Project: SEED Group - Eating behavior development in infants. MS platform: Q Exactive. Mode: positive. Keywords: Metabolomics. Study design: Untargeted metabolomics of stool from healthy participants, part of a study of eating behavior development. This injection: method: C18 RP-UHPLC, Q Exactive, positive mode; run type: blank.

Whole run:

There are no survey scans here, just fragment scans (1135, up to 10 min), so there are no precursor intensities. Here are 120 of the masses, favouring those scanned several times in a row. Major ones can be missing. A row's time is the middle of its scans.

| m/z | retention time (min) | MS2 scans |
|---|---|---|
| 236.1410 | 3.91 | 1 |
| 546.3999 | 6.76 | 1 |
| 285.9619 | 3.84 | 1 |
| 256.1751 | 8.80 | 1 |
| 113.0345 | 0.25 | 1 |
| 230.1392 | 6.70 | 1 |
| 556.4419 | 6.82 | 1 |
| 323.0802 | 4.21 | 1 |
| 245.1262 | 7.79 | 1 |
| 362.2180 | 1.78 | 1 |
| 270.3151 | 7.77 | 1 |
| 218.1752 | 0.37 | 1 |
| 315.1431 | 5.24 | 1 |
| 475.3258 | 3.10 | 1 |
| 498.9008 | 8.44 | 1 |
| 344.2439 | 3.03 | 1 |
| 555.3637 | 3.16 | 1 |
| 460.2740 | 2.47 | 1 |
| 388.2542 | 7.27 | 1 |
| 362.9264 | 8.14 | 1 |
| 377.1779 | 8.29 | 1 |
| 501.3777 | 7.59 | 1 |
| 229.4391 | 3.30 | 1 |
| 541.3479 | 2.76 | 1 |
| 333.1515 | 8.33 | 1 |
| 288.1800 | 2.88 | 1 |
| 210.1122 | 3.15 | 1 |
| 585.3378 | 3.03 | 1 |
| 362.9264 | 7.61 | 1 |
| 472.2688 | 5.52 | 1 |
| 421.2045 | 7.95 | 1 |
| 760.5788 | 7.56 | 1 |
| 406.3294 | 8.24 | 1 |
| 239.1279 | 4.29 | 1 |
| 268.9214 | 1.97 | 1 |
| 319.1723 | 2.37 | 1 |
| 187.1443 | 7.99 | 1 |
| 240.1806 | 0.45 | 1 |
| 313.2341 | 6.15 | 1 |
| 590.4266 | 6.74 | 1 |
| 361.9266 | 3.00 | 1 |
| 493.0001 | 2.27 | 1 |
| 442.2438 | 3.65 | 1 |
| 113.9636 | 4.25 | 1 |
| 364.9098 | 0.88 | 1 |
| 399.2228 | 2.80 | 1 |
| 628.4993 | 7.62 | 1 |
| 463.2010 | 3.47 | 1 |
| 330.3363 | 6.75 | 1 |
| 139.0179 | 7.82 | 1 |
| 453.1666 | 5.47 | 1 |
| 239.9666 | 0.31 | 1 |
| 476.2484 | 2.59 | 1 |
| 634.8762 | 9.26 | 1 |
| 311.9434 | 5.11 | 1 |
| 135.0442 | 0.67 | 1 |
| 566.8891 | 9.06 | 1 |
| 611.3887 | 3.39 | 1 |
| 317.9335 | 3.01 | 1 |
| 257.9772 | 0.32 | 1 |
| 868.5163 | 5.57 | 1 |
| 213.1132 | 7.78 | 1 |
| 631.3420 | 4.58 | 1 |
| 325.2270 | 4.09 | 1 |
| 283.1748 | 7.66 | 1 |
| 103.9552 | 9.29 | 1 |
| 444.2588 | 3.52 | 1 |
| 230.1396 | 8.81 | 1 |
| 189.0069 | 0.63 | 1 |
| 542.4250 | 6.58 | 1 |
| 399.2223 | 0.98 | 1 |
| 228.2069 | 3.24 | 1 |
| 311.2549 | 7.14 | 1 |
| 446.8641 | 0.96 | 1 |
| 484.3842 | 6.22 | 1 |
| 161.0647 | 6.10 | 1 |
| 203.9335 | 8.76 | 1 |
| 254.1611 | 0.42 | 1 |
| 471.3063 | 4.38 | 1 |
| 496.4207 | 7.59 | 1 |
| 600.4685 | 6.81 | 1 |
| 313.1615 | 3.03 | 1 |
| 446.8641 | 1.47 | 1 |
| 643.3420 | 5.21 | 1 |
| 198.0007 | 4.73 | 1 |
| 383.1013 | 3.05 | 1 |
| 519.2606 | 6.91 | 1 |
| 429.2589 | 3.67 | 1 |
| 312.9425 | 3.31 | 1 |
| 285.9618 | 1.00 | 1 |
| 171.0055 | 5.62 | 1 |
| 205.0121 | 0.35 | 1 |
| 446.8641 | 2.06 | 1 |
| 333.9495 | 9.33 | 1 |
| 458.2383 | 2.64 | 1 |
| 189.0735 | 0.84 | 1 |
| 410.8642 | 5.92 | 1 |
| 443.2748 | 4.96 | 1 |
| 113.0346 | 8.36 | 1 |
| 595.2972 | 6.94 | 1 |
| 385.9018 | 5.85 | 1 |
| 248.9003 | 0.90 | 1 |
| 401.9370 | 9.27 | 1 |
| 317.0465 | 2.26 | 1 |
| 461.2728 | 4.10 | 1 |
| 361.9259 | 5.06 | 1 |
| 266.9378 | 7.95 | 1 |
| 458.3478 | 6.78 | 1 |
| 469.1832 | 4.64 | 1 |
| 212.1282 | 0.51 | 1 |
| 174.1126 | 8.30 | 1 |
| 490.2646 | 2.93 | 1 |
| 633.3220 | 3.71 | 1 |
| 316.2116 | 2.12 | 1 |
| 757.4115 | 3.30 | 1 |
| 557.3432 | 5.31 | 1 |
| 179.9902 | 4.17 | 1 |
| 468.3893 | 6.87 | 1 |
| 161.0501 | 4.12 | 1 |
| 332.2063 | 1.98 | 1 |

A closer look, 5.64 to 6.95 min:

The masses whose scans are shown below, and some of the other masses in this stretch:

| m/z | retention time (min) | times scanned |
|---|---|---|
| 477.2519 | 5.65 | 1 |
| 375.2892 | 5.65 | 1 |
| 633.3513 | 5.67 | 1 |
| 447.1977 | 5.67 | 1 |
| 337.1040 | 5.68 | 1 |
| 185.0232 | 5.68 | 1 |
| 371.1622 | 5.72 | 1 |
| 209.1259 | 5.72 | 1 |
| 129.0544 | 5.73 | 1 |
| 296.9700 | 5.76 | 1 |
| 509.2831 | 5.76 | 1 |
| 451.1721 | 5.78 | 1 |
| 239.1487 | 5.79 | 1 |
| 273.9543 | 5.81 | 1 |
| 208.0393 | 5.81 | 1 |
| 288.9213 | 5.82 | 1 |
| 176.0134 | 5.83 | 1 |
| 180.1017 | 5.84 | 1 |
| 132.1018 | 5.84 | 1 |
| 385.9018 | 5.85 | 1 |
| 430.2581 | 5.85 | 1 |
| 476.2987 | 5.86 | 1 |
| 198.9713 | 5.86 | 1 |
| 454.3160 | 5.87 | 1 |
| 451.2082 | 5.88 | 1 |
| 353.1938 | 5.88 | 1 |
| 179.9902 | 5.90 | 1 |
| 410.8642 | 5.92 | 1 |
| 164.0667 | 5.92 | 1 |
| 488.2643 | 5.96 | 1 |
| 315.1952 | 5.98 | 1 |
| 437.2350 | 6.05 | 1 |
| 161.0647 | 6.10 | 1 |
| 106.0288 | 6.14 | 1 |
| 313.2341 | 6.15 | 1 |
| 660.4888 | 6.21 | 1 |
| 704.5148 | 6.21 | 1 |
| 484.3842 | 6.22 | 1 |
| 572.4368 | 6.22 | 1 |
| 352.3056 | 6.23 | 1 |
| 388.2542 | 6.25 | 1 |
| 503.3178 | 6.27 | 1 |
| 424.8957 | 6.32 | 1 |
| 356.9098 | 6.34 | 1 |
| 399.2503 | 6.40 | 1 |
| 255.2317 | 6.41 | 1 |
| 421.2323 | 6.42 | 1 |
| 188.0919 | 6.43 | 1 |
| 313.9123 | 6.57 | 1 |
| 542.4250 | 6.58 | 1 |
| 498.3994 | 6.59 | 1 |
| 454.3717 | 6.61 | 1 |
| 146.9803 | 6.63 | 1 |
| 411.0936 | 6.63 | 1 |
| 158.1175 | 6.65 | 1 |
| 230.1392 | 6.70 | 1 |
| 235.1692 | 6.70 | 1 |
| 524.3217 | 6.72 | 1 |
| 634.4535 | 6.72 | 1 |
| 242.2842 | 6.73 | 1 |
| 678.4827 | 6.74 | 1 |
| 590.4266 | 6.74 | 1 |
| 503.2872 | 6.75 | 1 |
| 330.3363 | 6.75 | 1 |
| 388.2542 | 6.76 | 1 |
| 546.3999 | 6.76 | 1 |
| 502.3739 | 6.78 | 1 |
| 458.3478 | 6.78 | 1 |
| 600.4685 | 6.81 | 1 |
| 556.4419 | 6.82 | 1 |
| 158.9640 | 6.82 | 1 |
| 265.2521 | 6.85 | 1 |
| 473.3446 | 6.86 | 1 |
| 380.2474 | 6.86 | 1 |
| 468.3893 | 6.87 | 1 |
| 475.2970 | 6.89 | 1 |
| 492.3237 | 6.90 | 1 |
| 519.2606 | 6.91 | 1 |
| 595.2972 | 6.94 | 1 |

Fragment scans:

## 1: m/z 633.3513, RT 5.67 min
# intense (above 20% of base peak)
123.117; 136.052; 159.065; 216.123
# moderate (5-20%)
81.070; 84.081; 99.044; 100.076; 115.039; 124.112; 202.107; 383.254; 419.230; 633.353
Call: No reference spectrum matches. No formula scored well. By mass alone: 159.065 C7H11O4+, 123.117 C9H15+, 115.039 C5H7O3+, 100.076 C5H10NO+, 81.070 C6H9+.

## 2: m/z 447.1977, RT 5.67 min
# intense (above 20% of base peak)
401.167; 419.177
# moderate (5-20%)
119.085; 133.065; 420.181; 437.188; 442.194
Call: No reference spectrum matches. Formula candidates: C19H31N2O10+, score 0.15. By mass alone: 119.085 C9H11+.

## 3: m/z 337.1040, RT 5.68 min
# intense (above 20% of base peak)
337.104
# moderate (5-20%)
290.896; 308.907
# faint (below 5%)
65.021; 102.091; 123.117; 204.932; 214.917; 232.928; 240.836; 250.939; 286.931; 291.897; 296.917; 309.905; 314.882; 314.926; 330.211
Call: Composition C18H18NaO5+; not identified further. This ion alone may not settle the call.

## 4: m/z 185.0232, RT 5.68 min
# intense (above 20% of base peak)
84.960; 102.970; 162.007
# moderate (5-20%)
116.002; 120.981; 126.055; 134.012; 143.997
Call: Reads as calcium adduct ion (CaC5H9N2O3+). Estimated probability 0.93.

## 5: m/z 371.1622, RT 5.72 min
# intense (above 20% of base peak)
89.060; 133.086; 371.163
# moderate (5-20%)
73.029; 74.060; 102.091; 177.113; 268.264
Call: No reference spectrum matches. No formula scored well. By mass alone: 133.086 C6H13O3+, 102.091 C5H12NO+, 89.060 C4H9O2+, 74.060 C3H8NO+, 73.029 C3H5O2+.

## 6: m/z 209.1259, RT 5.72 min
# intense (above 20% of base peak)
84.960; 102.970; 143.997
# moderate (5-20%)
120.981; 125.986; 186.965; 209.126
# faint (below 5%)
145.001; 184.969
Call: Composition C9H18N2NaO2+; not identified further. This ion alone may not settle the call. Some main peaks are unassigned, so the spectrum may be mixed.

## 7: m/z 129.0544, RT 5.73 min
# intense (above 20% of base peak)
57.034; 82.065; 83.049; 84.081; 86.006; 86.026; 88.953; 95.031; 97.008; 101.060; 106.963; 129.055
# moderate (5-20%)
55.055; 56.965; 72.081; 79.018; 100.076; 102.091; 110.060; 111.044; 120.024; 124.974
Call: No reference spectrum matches. No formula scored well. Losses from the precursor: H2O to 111.044, CO to 101.060, CH2O2 to 83.049, C2H2O3 to 55.055. By mass alone: 111.044 C6H7O2+, 101.060 C5H9O2+, 83.049 C5H7O+, 57.034 C3H5O+, 55.055 C4H7+.

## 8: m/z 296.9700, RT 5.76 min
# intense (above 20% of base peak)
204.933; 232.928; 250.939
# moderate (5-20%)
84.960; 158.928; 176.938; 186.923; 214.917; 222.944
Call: Likely inorganic or metal-containing ion. Estimated probability 0.80.

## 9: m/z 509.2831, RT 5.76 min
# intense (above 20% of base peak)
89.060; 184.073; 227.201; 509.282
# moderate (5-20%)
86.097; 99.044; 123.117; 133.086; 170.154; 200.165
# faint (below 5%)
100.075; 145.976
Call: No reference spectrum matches. Formula candidates: C24H42N2NaO8+, score 0.17. By mass alone: 133.086 C6H13O3+, 123.117 C9H15+, 99.044 C5H7O2+, 89.060 C4H9O2+, 86.097 C5H12N+.

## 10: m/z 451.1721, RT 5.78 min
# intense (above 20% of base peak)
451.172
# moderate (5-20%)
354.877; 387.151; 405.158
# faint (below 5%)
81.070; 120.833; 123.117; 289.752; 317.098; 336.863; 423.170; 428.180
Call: Ion formula probably C24H28NaO7+. This ion alone may not settle the call.

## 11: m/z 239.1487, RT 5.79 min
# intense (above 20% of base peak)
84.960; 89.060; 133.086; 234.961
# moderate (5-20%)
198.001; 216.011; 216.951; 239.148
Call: Likely pentaethylene glycol, OCCOCCOCCOCCOCCO (C10H22O6, [M+H]+). Estimated probability 0.87. Likely class: Organooxygen compounds.
Candidates for C10H22O6 [M+H]+, with the chance of each:
  87% pentaethylene glycol, OCCOCCOCCOCCOCCO
  13% other

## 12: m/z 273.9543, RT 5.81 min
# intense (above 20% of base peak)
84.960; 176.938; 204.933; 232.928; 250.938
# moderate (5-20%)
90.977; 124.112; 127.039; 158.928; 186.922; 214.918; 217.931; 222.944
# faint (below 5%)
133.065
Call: Likely inorganic or metal-containing ion. Estimated probability 0.80.

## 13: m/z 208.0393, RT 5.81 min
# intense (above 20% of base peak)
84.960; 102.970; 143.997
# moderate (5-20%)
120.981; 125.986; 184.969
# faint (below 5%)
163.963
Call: Reads as calcium adduct ion (CaC7H10N3O2+). Estimated probability 0.80.

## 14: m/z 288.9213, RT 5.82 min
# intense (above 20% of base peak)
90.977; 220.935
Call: Likely inorganic or metal-containing ion. Estimated probability 0.80.

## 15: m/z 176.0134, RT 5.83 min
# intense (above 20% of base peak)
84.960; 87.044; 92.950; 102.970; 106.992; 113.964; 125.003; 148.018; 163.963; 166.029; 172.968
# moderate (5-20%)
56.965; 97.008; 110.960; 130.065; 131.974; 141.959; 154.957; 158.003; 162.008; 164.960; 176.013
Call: Reads as calcium adduct ion (CaC6H6N3O+). Estimated probability 0.56.

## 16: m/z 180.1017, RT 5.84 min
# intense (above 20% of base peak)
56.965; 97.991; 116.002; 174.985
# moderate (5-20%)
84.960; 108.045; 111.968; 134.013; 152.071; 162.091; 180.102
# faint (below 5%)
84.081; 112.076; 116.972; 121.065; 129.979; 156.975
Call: Likely formula C10H13NO2 ([M+H]+, ion C10H14NO2+). Some main peaks are unassigned, so the spectrum may be mixed.

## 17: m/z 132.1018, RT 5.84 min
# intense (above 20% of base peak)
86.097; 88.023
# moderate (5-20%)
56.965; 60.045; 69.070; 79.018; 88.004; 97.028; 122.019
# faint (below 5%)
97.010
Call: [M+H]+ of C6H13NO2; a weak lead is Leucine, CC(C)CC(N)C(=O)O or something close to it. Estimated probability 0.50. Likely class: Carboxylic acids and derivatives.

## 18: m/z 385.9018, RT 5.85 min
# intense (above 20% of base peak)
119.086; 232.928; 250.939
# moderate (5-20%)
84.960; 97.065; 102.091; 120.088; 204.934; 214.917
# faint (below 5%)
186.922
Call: Likely inorganic or metal-containing ion. Estimated probability 0.80.

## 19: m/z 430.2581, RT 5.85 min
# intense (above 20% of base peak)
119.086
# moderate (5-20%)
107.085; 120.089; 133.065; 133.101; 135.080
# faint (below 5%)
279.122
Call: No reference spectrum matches. Formula candidates: C25H36NO5+, score 0.86. By mass alone: 135.080 C9H11O+, 133.101 C10H13+, 119.086 C9H11+, 107.085 C8H11+.

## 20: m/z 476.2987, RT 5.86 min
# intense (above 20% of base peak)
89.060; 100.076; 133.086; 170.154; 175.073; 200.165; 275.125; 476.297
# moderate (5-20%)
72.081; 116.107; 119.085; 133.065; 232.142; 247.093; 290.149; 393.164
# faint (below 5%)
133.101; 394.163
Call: Ion formula probably C25H43NNaO6+. This ion alone may not settle the call. Estimated probability 0.64.

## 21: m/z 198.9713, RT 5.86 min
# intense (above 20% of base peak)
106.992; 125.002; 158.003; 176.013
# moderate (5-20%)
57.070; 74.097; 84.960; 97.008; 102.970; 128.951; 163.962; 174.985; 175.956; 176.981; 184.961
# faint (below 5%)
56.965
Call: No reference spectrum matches. No formula scored well.

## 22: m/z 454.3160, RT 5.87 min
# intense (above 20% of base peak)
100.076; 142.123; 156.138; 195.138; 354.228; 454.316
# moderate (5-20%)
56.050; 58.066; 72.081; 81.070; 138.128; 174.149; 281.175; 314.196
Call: Likely formula C25H43NO6 ([M+H]+, ion C25H44NO6+). Estimated probability 0.77.

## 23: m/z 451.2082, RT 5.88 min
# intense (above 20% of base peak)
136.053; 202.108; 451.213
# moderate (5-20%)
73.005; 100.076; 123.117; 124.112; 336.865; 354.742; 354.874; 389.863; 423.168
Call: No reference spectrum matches. No formula scored well. By mass alone: 124.112 C8H14N+, 123.117 C9H15+, 100.076 C5H10NO+.

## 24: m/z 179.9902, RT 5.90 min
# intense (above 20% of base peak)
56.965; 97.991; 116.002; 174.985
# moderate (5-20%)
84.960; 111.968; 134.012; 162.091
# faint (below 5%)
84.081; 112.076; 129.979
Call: Reads as calcium adduct ion (CaC5H6N3S+). Estimated probability 0.62.

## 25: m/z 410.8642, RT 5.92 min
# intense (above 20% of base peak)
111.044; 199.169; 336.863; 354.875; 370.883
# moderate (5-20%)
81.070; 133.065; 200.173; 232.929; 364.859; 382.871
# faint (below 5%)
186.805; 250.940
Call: Likely inorganic or metal-containing ion. Estimated probability 0.80.

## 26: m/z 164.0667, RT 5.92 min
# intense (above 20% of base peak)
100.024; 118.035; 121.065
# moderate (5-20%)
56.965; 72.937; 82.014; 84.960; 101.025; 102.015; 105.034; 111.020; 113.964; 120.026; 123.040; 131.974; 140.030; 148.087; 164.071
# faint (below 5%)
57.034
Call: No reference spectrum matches. No formula scored well.

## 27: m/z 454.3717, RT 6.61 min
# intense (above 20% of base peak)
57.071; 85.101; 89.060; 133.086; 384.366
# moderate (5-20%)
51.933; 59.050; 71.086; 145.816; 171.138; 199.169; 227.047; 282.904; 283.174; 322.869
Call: [M+NH4]+ of C23H48O7; a weak lead is CCCCCCCCCCCOCCOCCOCCOCCOCCOCCO or something close to it. Estimated probability 0.63.

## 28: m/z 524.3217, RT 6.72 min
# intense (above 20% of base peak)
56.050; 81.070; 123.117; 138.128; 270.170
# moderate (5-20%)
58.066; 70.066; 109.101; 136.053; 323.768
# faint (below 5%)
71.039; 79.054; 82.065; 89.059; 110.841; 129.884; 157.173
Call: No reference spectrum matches. Formula candidates: C28H46NO8+, score 0.80. By mass alone: 138.128 C9H16N+, 123.117 C9H15+, 81.070 C6H9+, 58.066 C3H8N+, 56.050 C3H6N+.

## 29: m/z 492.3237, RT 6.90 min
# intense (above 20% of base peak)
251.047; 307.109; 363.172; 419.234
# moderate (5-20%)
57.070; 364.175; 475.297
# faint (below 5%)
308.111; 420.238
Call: Tentatively bis(2,4-ditert-butylphenyl) hydrogen phosphate, CC(C)(C)c1ccc(OP(=O)(O)Oc2ccc(C(C)(C)C)cc2C(C)(C)C)c(C(C)(C)C)c1 (C28H43O4P, [M+NH4]+). Estimated probability 0.64.
Candidates for C28H43O4P [M+NH4]+, with the chance of each:
  64% bis(2,4-ditert-butylphenyl) hydrogen phosphate, CC(C)(C)c1ccc(OP(=O)(O)Oc2ccc(C(C)(C)C)cc2C(C)(C)C)c(C(C)(C)C)c1
  4% bis(2,6-ditert-butylphenyl) hydrogen phosphate, CC(C)(C)c1cccc(C(C)(C)C)c1OP(=O)(O)Oc1c(C(C)(C)C)cccc1C(C)(C)C
  3% bis(3,5-ditert-butylphenyl) hydrogen phosphate, CC(C)(C)c1cc(OP(=O)(O)Oc2cc(C(C)(C)C)cc(C(C)(C)C)c2)cc(C(C)(C)C)c1
  29% other

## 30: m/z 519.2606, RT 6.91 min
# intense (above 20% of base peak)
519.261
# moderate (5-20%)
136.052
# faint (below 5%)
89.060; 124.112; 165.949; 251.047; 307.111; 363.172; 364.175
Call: Appears at about the same time as scan 29, and the two masses fit one molecule, C28H43O4P, as [M+NH4]+ there and [M+2Na-H]+ here. Without that clue: Tentatively Cc1c(C)c(S(=O)(=O)NC(N)=NCCCC(N)C(=O)OC(C)(C)C)c(C)c2c1OC(C)(C)CC2 (C24H40N4O5S, [M+Na]+). This ion alone may not settle the call. Estimated probability 0.51.

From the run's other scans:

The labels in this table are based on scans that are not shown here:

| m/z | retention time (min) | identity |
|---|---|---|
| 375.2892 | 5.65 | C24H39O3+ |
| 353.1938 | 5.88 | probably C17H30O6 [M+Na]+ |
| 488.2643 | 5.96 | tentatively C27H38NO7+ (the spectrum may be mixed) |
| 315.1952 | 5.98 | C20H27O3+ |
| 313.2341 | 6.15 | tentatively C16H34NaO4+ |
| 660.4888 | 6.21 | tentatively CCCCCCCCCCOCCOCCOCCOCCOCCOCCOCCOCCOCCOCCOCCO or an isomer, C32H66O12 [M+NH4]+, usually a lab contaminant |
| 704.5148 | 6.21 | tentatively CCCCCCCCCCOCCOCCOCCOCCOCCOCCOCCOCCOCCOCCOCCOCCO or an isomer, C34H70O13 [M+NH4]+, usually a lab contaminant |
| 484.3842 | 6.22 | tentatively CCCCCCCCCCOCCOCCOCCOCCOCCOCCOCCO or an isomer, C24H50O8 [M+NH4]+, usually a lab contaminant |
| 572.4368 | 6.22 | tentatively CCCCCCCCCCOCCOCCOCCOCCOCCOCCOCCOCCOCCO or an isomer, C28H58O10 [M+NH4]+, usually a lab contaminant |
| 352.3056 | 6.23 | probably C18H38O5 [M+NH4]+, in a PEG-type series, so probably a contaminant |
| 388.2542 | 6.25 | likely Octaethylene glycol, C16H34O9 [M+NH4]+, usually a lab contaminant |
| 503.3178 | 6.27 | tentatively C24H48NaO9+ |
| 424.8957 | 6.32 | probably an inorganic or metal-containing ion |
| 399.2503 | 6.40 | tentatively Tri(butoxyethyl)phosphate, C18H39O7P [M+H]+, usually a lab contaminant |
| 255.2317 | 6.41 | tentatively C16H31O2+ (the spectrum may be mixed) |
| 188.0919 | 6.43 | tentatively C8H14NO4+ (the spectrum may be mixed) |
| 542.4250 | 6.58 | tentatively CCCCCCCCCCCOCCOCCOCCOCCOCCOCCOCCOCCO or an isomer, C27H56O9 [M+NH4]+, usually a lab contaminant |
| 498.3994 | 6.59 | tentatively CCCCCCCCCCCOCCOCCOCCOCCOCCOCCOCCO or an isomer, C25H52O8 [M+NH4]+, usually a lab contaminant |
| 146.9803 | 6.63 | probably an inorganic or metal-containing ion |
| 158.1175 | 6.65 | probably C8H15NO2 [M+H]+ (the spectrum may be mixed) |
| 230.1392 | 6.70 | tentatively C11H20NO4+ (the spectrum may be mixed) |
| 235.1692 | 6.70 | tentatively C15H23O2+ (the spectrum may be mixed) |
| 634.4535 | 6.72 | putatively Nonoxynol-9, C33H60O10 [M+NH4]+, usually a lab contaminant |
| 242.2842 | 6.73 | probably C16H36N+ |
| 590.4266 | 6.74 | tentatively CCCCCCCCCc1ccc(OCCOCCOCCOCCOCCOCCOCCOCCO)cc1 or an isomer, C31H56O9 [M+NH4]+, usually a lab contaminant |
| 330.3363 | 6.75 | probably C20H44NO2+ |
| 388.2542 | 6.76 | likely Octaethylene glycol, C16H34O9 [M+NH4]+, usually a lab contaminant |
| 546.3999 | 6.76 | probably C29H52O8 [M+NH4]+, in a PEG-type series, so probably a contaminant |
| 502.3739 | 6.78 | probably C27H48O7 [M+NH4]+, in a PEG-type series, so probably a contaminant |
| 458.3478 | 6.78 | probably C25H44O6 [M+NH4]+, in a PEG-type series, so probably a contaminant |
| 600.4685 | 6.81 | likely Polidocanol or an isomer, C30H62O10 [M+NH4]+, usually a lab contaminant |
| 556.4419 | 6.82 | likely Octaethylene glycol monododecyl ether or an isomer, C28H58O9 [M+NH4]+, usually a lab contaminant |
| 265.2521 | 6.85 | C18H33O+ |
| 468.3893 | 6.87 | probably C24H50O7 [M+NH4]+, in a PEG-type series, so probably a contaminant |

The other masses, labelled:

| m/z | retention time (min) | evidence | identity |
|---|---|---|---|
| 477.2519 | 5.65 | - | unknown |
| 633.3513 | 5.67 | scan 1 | unknown |
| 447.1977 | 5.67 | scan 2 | unknown |
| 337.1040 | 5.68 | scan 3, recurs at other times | probably C18H18NaO5+ (perhaps background, or a peak's tail) |
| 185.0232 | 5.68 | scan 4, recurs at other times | probably a calcium adduct ion (perhaps background, or a peak's tail) |
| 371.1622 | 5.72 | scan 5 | unknown |
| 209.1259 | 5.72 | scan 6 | probably C9H18N2NaO2+ (the spectrum may be mixed) |
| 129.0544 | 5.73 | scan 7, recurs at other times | unknown (perhaps background, or a peak's tail) |
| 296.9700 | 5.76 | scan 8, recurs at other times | probably an inorganic or metal-containing ion (perhaps background, or a peak's tail) |
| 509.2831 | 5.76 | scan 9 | unknown |
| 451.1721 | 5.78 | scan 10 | tentatively C24H28NaO7+ |
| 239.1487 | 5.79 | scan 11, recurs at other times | likely pentaethylene glycol, C10H22O6 [M+H]+, usually a lab contaminant (perhaps background, or a peak's tail) |
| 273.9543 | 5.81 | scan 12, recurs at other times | probably an inorganic or metal-containing ion (perhaps background, or a peak's tail) |
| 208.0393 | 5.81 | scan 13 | probably a calcium adduct ion |
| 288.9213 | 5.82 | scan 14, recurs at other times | probably an inorganic or metal-containing ion (perhaps background, or a peak's tail) |
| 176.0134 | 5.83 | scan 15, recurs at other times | probably a calcium adduct ion (perhaps background, or a peak's tail) |
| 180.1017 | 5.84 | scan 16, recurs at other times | probably C10H13NO2 [M+H]+ (the spectrum may be mixed) (perhaps background, or a peak's tail) |
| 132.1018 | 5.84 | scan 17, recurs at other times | tentatively Leucine or an isomer, C6H13NO2 [M+H]+ (perhaps background, or a peak's tail) |
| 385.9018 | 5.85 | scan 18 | probably an inorganic or metal-containing ion |
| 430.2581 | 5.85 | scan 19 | unknown |
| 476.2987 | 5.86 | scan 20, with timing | probably [M+Na]+ of the molecule that gives 454.3160 (C25H43NO6) |
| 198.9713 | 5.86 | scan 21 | unknown |
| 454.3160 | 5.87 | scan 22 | probably C25H43NO6 [M+H]+ |
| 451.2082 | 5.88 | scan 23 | unknown |
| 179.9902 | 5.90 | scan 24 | probably a calcium adduct ion |
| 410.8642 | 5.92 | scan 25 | probably an inorganic or metal-containing ion |
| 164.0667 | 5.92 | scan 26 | unknown |
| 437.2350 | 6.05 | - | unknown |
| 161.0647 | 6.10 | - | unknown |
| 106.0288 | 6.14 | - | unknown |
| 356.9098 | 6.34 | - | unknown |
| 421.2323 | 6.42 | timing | probably [M+Na]+ of the molecule that gives 399.2503 (tentatively Tri(butoxyethyl)phosphate), usually a lab contaminant |
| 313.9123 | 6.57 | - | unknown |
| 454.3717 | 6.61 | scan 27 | tentatively CCCCCCCCCCCOCCOCCOCCOCCOCCOCCO or an isomer, C23H48O7 [M+NH4]+, usually a lab contaminant |
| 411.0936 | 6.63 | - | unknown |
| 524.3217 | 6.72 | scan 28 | unknown |
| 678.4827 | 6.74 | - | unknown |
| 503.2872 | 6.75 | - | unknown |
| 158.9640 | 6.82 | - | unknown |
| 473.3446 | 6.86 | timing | probably [M+Na]+ of the molecule that gives 468.3893 (C24H50O7), in a PEG-type series, so probably a contaminant |
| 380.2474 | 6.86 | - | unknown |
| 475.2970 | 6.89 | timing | probably [M+H]+ of the molecule that gives 492.3237 (C28H43O4P), usually a lab contaminant |
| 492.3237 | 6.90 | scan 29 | tentatively bis(2,4-ditert-butylphenyl) hydrogen phosphate, C28H43O4P [M+NH4]+, usually a lab contaminant |
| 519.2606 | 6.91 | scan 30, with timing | tentatively Cc1c(C)c(S(=O)(=O)NC(N)=NCCCC(N)C(=O)OC(C)(C)C)c(C)c2c1OC(C)(C)CC2, C24H40N4O5S [M+Na]+, though it may just be [M+2Na-H]+ of the molecule that gives 492.3237 (C28H43O4P), usually a lab contaminant |
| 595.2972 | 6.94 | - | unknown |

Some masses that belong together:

- At 5.87 min, 2 masses probably come from one molecule, C25H43NO6: 454.3160 [M+H]+ and 476.2987 [M+Na]+.
- At 6.40 min, 2 masses probably come from one molecule, tentatively Tri(butoxyethyl)phosphate (C18H39O7P), usually a lab contaminant: 399.2503 [M+H]+ and 421.2323 [M+Na]+.
- At 6.87 min, 2 masses probably come from one molecule, C24H50O7, in a PEG-type series, so probably a contaminant: 468.3893 [M+NH4]+ and 473.3446 [M+Na]+.
- At 6.90 min, 2 masses probably come from one molecule, tentatively bis(2,4-ditert-butylphenyl) hydrogen phosphate (C28H43O4P), usually a lab contaminant: 492.3237 [M+NH4]+ and 475.2970 [M+H]+.